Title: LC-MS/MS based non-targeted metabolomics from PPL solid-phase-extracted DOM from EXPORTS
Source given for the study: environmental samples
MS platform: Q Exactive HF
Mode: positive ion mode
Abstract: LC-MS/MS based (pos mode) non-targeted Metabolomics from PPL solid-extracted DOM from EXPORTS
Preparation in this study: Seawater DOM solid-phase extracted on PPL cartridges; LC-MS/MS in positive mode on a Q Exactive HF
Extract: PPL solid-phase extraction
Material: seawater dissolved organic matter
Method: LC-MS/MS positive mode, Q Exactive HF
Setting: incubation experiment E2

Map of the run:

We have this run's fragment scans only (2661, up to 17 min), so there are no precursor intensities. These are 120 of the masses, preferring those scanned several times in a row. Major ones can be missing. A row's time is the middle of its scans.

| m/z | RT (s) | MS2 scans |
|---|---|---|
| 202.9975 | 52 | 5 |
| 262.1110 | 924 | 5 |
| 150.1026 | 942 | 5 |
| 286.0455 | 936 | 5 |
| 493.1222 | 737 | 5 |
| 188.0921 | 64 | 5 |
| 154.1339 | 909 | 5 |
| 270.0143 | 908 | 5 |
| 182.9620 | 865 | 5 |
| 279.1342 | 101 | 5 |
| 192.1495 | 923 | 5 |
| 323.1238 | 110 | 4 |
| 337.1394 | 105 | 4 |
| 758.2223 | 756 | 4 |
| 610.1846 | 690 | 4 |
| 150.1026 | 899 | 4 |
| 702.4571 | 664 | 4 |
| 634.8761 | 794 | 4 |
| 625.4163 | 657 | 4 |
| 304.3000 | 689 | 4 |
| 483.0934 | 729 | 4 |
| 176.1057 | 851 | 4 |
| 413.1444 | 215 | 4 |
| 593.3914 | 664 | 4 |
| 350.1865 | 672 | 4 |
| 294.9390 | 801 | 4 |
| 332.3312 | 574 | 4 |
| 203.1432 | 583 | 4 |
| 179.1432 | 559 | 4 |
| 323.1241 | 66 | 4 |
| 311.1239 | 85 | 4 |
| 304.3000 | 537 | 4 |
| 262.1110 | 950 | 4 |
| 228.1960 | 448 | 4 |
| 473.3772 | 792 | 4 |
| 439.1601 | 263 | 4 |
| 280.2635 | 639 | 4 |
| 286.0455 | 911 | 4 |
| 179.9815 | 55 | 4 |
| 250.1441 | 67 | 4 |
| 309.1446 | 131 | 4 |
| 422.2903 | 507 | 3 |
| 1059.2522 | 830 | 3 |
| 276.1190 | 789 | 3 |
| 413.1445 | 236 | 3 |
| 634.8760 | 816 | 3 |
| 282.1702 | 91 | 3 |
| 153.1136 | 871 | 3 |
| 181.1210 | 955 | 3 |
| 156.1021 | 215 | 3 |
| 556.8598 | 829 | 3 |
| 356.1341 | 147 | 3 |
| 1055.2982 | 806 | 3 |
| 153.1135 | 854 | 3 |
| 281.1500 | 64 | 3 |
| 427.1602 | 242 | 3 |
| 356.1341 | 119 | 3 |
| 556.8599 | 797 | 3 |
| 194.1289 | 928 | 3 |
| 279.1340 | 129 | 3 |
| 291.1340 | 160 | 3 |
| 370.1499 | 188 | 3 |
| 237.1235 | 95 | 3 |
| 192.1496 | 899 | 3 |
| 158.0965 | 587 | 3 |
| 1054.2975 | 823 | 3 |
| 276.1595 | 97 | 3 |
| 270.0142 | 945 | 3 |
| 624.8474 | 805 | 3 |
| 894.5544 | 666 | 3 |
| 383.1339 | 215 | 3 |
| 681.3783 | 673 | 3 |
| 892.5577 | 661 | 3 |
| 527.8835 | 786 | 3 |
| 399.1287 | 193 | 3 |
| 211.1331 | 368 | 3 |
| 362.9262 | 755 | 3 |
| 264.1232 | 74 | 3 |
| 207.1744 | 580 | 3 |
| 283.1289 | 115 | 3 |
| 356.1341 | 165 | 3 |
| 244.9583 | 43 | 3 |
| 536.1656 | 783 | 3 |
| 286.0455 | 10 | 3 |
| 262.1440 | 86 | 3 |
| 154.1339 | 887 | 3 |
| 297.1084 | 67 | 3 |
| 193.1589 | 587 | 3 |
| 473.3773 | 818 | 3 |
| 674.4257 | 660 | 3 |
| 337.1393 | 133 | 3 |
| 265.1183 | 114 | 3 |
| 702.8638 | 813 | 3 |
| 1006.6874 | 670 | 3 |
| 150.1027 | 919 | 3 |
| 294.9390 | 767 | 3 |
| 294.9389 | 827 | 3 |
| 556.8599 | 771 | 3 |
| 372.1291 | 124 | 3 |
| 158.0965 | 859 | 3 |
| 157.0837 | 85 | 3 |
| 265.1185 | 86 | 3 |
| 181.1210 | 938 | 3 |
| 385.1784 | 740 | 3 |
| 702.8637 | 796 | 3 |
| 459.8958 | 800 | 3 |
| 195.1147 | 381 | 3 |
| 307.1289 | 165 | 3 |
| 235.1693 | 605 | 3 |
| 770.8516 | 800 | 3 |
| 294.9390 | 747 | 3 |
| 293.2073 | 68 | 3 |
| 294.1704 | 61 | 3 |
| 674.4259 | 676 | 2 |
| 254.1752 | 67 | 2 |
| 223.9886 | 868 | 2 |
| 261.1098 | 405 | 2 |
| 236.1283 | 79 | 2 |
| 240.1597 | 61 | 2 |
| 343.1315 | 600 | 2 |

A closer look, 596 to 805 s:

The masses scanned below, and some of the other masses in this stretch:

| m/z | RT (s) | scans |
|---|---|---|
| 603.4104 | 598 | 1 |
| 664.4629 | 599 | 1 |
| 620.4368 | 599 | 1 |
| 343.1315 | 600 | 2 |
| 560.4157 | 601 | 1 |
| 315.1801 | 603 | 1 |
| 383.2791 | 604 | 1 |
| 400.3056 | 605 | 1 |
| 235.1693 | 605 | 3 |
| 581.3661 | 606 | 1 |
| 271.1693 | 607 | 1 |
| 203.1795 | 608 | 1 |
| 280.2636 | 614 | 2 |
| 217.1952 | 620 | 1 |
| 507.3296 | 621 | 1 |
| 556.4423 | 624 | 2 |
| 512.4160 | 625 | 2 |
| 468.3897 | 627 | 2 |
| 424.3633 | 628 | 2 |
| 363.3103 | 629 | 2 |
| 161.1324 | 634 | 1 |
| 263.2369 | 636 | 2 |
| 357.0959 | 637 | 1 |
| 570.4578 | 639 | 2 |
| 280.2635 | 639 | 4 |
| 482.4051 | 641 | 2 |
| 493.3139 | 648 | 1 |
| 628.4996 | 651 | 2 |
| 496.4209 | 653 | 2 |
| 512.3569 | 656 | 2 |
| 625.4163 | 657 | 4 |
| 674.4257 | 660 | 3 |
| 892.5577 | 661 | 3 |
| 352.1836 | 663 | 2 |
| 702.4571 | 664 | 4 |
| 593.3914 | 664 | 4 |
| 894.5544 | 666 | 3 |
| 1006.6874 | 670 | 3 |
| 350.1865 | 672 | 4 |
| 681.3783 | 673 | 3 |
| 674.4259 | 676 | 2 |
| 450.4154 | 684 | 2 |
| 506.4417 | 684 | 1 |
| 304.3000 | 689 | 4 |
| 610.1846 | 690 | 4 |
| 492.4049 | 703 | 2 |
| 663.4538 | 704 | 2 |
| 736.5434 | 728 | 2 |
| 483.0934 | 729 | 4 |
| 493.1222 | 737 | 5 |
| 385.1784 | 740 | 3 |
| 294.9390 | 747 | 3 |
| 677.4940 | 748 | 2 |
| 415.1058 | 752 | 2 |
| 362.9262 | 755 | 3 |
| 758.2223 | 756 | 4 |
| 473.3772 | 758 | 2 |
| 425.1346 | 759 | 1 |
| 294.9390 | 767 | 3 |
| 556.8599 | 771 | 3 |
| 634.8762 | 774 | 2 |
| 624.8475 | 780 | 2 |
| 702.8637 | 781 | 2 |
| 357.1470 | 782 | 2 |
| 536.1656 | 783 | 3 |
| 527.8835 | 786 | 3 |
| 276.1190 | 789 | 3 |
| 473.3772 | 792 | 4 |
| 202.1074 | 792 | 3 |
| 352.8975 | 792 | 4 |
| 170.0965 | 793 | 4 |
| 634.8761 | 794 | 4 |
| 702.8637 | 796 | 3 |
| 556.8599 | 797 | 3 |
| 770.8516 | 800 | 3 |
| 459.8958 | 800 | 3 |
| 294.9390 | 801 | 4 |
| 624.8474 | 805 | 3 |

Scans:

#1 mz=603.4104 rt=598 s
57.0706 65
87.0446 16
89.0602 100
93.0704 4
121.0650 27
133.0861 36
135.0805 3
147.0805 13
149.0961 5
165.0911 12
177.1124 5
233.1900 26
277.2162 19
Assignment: [M+H]+ of C32H58O10; best candidate, uncertain: Igepal CA, CC(C)(C)CC(C)(C)c1ccc(OCCOCCOCCOCCOCCOCCOCCOCCOCCO)cc1.
Peak formulas, by exact mass:
  233.1900 C16H25O+
  177.1124 C8H17O4+
  165.0911 C10H13O2+
  149.0961 C10H13O+
  147.0805 C10H11O+
  133.0861 C6H13O3+
  121.0650 C8H9O+
  93.0704 C7H9+
  89.0602 C4H9O2+
  87.0446 C4H7O2+
  57.0706 C4H9+
Candidates for C32H58O10 [M+H]+, with the chance of each:
  0.58 Igepal CA, CC(C)(C)CC(C)(C)c1ccc(OCCOCCOCCOCCOCCOCCOCCOCCOCCO)cc1
  0.42 not listed

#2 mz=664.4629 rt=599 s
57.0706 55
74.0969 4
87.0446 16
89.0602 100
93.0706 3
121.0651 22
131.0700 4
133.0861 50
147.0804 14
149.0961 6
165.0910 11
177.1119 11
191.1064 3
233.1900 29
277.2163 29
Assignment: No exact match. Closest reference: Nonoxynol-9, CCCCCCCCCc1ccc(OCCOCCOCCOCCOCCOCCOCCOCCOCCO)cc1 ([M+NH4]+ 634.4525), shifted by +30.0106 (+CH2O). Ion C34H66NO11+, neutral C34H62O11. Treat the relationship as a lead only.
Peak formulas, by exact mass:
  277.2163 C18H29O2+
  191.1064 C12H15O2+
  177.1119 C8H17O4+
  165.0910 C10H13O2+
  149.0961 C10H13O+
  147.0804 C10H11O+
  133.0861 C6H13O3+
  131.0700 C6H11O3+
  121.0651 C8H9O+
  93.0706 C7H9+
  89.0602 C4H9O2+
  87.0446 C4H7O2+
  57.0706 C4H9+

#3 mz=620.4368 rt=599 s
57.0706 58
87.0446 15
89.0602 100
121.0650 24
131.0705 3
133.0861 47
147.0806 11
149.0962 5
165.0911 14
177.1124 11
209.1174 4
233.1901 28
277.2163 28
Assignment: Comes out with scan 1, and the two masses fit one molecule, C32H58O10, as [M+H]+ there and [M+NH4]+ here. So this ion is probably C32H62NO10+.
Peak formulas, by exact mass:
  277.2163 C18H29O2+
  233.1901 C16H25O+
  209.1174 C12H17O3+
  177.1124 C8H17O4+
  165.0911 C10H13O2+
  149.0962 C10H13O+
  147.0806 C10H11O+
  133.0861 C6H13O3+
  131.0705 C6H11O3+
  121.0650 C8H9O+
  89.0602 C4H9O2+
  87.0446 C4H7O2+
  57.0706 C4H9+

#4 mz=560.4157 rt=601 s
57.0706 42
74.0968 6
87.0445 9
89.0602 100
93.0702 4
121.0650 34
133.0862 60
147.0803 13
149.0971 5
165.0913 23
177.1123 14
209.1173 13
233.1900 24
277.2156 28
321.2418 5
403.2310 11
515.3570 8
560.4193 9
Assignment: [M+NH4]+ of C30H54O8; best candidate, uncertain: CCOCCOCCOCCOCCOCCOCCOCCOc1ccc(C(C)(C)CC(C)(C)C)cc1. Class: Benzene and substituted derivatives.
Peak formulas, by exact mass:
  560.4193 precursor
  233.1900 C16H25O+
  209.1173 C12H17O3+
  165.0913 C10H13O2+
  149.0971 C10H13O+
  147.0803 C10H11O+
  121.0650 C8H9O+
  93.0702 C7H9+
  87.0445 C4H7O2+
  57.0706 C4H9+
Candidates for C30H54O8 [M+NH4]+, with the chance of each:
  0.56 CCOCCOCCOCCOCCOCCOCCOCCOc1ccc(C(C)(C)CC(C)(C)C)cc1
  0.44 not listed

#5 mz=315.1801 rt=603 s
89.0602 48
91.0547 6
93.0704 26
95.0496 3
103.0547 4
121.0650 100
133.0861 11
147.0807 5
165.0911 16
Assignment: Ion formula C16H27O6+; adduct and structure open. Possibly formed in the source.
Peak formulas, by exact mass:
  165.0911 C10H13O2+ loss of C6H14O4
  147.0807 C10H11O+
  133.0861 C6H13O3+ loss of C10H14O3
  121.0650 C8H9O+ loss of C8H18O5
  103.0547 C8H7+
  93.0704 C7H9+
  91.0547 C7H7+
  89.0602 C4H9O2+

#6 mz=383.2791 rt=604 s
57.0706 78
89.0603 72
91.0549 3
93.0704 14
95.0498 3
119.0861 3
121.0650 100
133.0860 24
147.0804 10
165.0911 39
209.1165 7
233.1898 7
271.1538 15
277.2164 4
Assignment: [M+H]+ of C22H38O5, probably Triton X-45(n=4), CC(C)(C)CC(C)(C)c1ccc(OCCOCCOCCOCCO)cc1. Class: Benzene and substituted derivatives.
Peak formulas, by exact mass:
  277.2164 C18H29O2+ (*CCOCCOc1ccc(C(C)(C)CC(C)(C)C)cc1)
  233.1898 C16H25O+ (*CCOc1ccc(C(C)(C)CC(C)(C)C)cc1)
  165.0911 C10H13O2+
  147.0804 C10H11O+
  121.0650 C8H9O+
  93.0704 C7H9+
  57.0706 C4H9+ (*C(C)(C)C)
Candidates for C22H38O5 [M+H]+, with the chance of each:
  0.77 Triton X-45(n=4), CC(C)(C)CC(C)(C)c1ccc(OCCOCCOCCOCCO)cc1
  0.23 not listed

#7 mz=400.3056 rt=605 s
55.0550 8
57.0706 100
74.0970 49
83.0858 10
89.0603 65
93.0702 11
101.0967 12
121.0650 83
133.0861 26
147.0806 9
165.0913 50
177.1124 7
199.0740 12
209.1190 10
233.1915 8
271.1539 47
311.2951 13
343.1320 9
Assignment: Comes out with scan 6, and the two masses fit one molecule, C22H38O5, as [M+H]+ there and [M+NH4]+ here. So this ion is probably C22H42NO5+.
Peak formulas, by exact mass:
  311.2951 C20H39O2+ loss of C2H3NO3
  209.1190 C12H17O3+
  165.0913 C10H13O2+
  147.0806 C10H11O+
  121.0650 C8H9O+
  101.0967 C6H13O+
  93.0702 C7H9+
  83.0858 C6H11+
  57.0706 C4H9+
  55.0550 C4H7+

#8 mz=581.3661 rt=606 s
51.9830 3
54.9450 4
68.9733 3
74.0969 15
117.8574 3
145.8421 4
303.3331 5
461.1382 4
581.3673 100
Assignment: Ion formula probably C30H54NaO9+. Another ion of the same compound would help confirm this.

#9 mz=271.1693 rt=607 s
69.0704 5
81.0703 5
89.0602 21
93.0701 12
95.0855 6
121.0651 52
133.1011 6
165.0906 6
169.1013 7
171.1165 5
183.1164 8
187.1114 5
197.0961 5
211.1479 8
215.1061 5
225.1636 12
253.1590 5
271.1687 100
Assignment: Ion formula C18H23O2+; adduct and structure open.
Peak formulas, by exact mass:
  271.1687 precursor
  253.1590 C18H21O+ loss of H2O
  225.1636 C17H21+ loss of CH2O2
  197.0961 C14H13O+ loss of C4H10O
  187.1114 C13H15O+ loss of C5H8O
  171.1165 C13H15+ loss of C5H8O2
  169.1013 C13H13+ loss of C5H10O2
  133.1011 C10H13+ loss of C8H10O2
  121.0651 C8H9O+ loss of C10H14O
  95.0855 C7H11+ loss of C11H12O2
  93.0701 C7H9+ loss of C11H14O2
  81.0703 C6H9+ loss of C12H14O2
  69.0704 C5H9+

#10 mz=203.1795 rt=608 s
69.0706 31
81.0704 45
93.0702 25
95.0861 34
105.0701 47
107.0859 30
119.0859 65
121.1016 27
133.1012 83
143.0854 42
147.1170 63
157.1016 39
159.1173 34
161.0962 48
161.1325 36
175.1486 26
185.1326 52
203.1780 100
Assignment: Ion formula C15H23+; adduct and structure open.
Peak formulas, by exact mass:
  203.1780 precursor
  175.1486 C13H19+ loss of C2H4
  161.1325 C12H17+ loss of C3H6
  159.1173 C12H15+ loss of C3H8
  147.1170 C11H15+ loss of C4H8
  133.1012 C10H13+ loss of C5H10
  121.1016 C9H13+ loss of C6H10
  119.0859 C9H11+ loss of C6H12
  107.0859 C8H11+ loss of C7H12
  105.0701 C8H9+ loss of C7H14
  95.0861 C7H11+ loss of C8H12
  93.0702 C7H9+ loss of C8H14
  81.0704 C6H9+ loss of C9H14
  69.0706 C5H9+ loss of C10H14

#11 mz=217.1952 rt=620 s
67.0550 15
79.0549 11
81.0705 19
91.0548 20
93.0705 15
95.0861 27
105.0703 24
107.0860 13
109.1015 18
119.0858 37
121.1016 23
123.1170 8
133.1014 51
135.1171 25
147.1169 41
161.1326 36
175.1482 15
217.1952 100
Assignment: Ion formula C16H25+; adduct and structure open.
Peak formulas, by exact mass:
  217.1952 precursor
  175.1482 C13H19+ loss of C3H6
  161.1326 C12H17+ loss of C4H8
  147.1169 C11H15+ loss of C5H10
  135.1171 C10H15+ loss of C6H10
  133.1014 C10H13+ loss of C6H12
  123.1170 C9H15+ loss of C7H10
  121.1016 C9H13+ loss of C7H12
  119.0858 C9H11+ loss of C7H14
  109.1015 C8H13+ loss of C8H12
  107.0860 C8H11+ loss of C8H14
  105.0703 C8H9+ loss of C8H16
  95.0861 C7H11+ loss of C9H14
  93.0705 C7H9+ loss of C9H16
  91.0548 C7H7+ loss of C9H18
  81.0705 C6H9+ loss of C10H16
  79.0549 C6H7+ loss of C10H18
  67.0550 C5H7+ loss of C11H18

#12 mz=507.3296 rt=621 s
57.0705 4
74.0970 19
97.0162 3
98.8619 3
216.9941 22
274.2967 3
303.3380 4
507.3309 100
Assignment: Ion formula C27H48NaO7+; adduct and structure open. Another ion of the same compound would help confirm this.

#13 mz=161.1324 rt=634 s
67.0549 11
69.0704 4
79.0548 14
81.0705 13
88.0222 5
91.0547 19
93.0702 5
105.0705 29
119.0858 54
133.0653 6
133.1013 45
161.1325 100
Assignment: Ion formula C12H17+; adduct and structure open.
Peak formulas, by exact mass:
  161.1325 precursor
  133.1013 C10H13+ loss of C2H4
  119.0858 C9H11+ loss of C3H6
  105.0705 C8H9+ loss of C4H8
  93.0702 C7H9+ loss of C5H8
  91.0547 C7H7+ loss of C5H10
  81.0705 C6H9+ loss of C6H8
  79.0548 C6H7+ loss of C6H10
  69.0704 C5H9+ loss of C7H8
  67.0549 C5H7+ loss of C7H10

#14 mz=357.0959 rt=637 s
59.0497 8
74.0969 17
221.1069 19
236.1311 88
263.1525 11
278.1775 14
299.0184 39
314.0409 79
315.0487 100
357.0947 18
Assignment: Ion formula probably C19H22BrN2+.

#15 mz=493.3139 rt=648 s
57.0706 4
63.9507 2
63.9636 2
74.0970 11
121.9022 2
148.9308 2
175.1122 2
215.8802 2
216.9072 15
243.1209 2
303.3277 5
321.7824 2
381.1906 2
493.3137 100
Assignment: Small ions: 74.0970 C4H12N+, 57.0706 C4H9+. No confident formula. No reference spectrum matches.

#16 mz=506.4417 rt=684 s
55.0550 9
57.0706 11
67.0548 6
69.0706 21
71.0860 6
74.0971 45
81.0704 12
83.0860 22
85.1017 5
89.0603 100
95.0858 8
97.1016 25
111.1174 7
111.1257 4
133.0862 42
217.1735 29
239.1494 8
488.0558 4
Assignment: Ion formula C28H60NO6+; adduct and structure open. Class: Organooxygen compounds.
Peak formulas, by exact mass:
  239.1494 C10H23O6+
  111.1174 C8H15+
  97.1016 C7H13+
  95.0858 C7H11+
  85.1017 C6H13+
  83.0860 C6H11+
  81.0704 C6H9+
  71.0860 C5H11+
  69.0706 C5H9+
  67.0548 C5H7+
  57.0706 C4H9+
  55.0550 C4H7+

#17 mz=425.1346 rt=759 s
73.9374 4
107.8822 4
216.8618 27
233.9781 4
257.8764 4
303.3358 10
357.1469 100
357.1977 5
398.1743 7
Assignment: Candidate ion formulas, none certain: C22H21N2O7+ 0.14. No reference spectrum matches.

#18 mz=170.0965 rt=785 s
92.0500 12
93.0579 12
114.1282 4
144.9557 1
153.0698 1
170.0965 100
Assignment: Ion formula C12H12N+; adduct and structure open.
Peak formulas, by exact mass:
  170.0965 precursor
  153.0698 C12H9+ loss of NH3
  93.0579 C6H7N+•
  92.0500 C6H6N+ loss of C6H6

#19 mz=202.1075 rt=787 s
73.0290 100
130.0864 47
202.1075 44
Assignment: Ion formula C9H16NO4+; adduct and structure open. Class: Carboxylic acids and derivatives.
Peak formulas, by exact mass:
  202.1075 precursor
  130.0864 C6H12NO2+ loss of C3H4O2
  73.0290 C3H5O2+ loss of C6H11NO2

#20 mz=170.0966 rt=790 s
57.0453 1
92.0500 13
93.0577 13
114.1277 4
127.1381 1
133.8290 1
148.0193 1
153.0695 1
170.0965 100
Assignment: Ion formula C12H12N+; adduct and structure open. Class: Benzene and substituted derivatives.
Peak formulas, by exact mass:
  170.0965 precursor
  153.0695 C12H9+ loss of NH3
  93.0577 C6H7N+•
  92.0500 C6H6N+ loss of C6H6

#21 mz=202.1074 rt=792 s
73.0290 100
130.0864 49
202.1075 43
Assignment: Ion formula C9H16NO4+; adduct and structure open. Class: Carboxylic acids and derivatives.
Peak formulas, by exact mass:
  202.1075 precursor
  130.0864 C6H12NO2+ loss of C3H4O2
  73.0290 C3H5O2+ loss of C6H11NO2

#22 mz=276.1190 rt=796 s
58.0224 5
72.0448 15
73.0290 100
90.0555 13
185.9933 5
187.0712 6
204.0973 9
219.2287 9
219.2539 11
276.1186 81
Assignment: Ion formula C10H18N3O6+; adduct and structure open.
Peak formulas, by exact mass:
  276.1186 precursor
  187.0712 C7H11N2O4+ loss of C3H7NO2
  90.0555 C3H8NO2+ loss of C7H10N2O4
  73.0290 C3H5O2+
  72.0448 C3H6NO+

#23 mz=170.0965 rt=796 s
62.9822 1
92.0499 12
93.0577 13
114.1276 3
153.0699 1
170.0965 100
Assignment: Ion formula C12H12N+; adduct and structure open. Class: Benzene and substituted derivatives.
Peak formulas, by exact mass:
  170.0965 precursor
  153.0699 C12H9+ loss of NH3
  93.0577 C6H7N+•
  92.0499 C6H6N+ loss of C6H6

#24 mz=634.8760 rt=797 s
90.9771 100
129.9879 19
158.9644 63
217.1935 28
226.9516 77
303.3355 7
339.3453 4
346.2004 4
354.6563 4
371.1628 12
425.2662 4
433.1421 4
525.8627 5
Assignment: Likely salt cluster ion.

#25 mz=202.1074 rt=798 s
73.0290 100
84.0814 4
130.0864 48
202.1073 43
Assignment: Ion formula C9H16NO4+; adduct and structure open. Class: Carboxylic acids and derivatives.
Peak formulas, by exact mass:
  202.1073 precursor
  130.0864 C6H12NO2+ loss of C3H4O2
  73.0290 C3H5O2+ loss of C6H11NO2

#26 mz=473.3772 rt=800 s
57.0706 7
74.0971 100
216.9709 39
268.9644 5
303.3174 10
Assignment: Small ions: 74.0971 C4H12N+, 57.0706 C4H9+. No confident formula. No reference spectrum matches.

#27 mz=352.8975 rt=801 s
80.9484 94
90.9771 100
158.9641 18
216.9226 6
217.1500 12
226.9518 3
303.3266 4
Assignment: Likely inorganic or metal-containing ion.

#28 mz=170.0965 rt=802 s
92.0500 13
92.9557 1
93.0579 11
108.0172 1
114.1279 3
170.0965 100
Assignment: Ion formula C12H12N+; adduct and structure open. Class: Benzene and substituted derivatives.
Peak formulas, by exact mass:
  170.0965 precursor
  93.0579 C6H7N+•
  92.0500 C6H6N+ loss of C6H6

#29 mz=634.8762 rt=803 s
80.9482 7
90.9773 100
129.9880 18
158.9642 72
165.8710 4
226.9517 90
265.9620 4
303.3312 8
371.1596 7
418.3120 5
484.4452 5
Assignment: Likely salt cluster ion.

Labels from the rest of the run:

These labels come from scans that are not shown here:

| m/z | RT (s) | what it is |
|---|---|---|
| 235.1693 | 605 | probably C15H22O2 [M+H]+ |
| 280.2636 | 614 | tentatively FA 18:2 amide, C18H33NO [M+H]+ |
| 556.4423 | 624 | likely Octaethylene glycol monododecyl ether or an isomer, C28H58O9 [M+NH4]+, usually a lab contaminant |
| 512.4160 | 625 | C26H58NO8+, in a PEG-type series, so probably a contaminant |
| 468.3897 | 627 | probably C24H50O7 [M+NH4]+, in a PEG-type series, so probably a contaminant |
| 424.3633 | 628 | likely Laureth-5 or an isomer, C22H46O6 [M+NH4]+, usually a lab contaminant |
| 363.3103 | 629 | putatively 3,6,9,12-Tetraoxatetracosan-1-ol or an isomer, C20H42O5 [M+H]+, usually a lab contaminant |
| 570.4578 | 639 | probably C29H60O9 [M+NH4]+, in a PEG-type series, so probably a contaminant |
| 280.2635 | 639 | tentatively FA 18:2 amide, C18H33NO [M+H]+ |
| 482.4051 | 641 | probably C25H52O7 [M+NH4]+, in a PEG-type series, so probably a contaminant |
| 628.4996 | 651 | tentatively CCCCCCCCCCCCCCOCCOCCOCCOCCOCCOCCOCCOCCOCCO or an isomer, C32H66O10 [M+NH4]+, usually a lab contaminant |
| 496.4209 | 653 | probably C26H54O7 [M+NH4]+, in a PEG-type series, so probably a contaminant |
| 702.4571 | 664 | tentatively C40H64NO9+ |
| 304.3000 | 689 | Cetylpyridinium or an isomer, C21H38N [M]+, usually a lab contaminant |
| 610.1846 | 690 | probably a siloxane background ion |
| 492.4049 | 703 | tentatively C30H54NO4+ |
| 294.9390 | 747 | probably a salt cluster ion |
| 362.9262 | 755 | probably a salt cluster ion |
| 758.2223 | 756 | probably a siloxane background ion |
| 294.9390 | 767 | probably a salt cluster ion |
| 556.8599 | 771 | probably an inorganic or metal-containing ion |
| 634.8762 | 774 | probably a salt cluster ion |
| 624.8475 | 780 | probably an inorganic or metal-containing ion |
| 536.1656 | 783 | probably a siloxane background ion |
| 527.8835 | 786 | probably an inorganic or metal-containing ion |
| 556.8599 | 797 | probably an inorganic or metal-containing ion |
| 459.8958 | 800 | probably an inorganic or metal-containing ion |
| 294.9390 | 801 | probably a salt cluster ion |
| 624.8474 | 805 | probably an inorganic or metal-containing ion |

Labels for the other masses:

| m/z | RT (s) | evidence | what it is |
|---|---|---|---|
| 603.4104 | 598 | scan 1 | tentatively Igepal CA, C32H58O10 [M+H]+, usually a lab contaminant |
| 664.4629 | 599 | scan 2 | probably C34H62O11 [M+NH4]+, in a PEG-type series, so probably a contaminant |
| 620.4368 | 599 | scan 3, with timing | probably [M+NH4]+ of the molecule that gives 603.4104 (tentatively Igepal CA), usually a lab contaminant |
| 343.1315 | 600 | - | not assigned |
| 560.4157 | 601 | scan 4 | tentatively CCOCCOCCOCCOCCOCCOCCOCCOc1ccc(C(C)(C)CC(C)(C)C)cc1, C30H54O8 [M+NH4]+, usually a lab contaminant |
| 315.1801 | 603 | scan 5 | C16H27O6+ |
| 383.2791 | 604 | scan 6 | likely Triton X-45(n=4), C22H38O5 [M+H]+, usually a lab contaminant |
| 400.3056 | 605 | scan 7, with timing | probably [M+NH4]+ of the molecule that gives 383.2791 (likely Triton X-45(n=4)), usually a lab contaminant |
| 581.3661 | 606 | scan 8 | tentatively C30H54NaO9+ |
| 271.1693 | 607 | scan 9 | C18H23O2+ |
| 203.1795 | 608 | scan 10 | C15H23+ |
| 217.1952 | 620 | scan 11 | C16H25+ |
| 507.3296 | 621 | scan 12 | probably C27H48NaO7+ |
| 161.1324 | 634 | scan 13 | C12H17+ |
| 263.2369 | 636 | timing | probably [M+H-NH3]+ of the molecule that gives 280.2635 (tentatively FA 18:2 amide) |
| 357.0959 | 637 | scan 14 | tentatively C19H22BrN2+ |
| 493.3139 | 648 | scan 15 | not assigned |
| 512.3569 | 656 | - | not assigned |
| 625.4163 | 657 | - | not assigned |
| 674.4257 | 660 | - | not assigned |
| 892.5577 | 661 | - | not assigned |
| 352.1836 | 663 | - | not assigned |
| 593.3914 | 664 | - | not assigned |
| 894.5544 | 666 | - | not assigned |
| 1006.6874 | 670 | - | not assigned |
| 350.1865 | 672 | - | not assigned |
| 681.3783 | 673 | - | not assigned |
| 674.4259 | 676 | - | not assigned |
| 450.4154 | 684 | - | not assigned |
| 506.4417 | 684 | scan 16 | C28H60NO6+ |
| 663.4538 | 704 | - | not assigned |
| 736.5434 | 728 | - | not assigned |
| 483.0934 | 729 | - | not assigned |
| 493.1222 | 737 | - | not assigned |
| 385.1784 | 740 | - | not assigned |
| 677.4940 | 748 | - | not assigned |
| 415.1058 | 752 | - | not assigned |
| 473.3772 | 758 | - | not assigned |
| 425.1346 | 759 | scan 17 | not assigned |
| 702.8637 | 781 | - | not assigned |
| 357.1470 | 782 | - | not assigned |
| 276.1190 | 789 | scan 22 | C10H18N3O6+ |
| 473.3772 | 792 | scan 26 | not assigned |
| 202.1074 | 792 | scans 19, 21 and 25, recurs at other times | C9H16NO4+ (perhaps background, or a peak's tail) |
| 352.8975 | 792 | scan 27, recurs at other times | probably an inorganic or metal-containing ion (perhaps background, or a peak's tail) |
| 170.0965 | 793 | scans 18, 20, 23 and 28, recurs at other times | C12H12N+ (perhaps background, or a peak's tail) |
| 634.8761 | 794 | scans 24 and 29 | probably a salt cluster ion |
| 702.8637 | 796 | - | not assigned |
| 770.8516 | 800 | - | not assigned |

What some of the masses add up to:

- At 598 s, 2 masses probably come from one molecule, tentatively Igepal CA (C32H58O10), usually a lab contaminant: 603.4104 [M+H]+ and 620.4368 [M+NH4]+.
- At 604 s, 2 masses probably come from one molecule, likely Triton X-45(n=4) (C22H38O5), usually a lab contaminant: 383.2791 [M+H]+ and 400.3056 [M+NH4]+.
- At 639 s, 2 masses probably come from one molecule, tentatively FA 18:2 amide (C18H33NO): 280.2635 [M+H]+ and 263.2369 [M+H-NH3]+.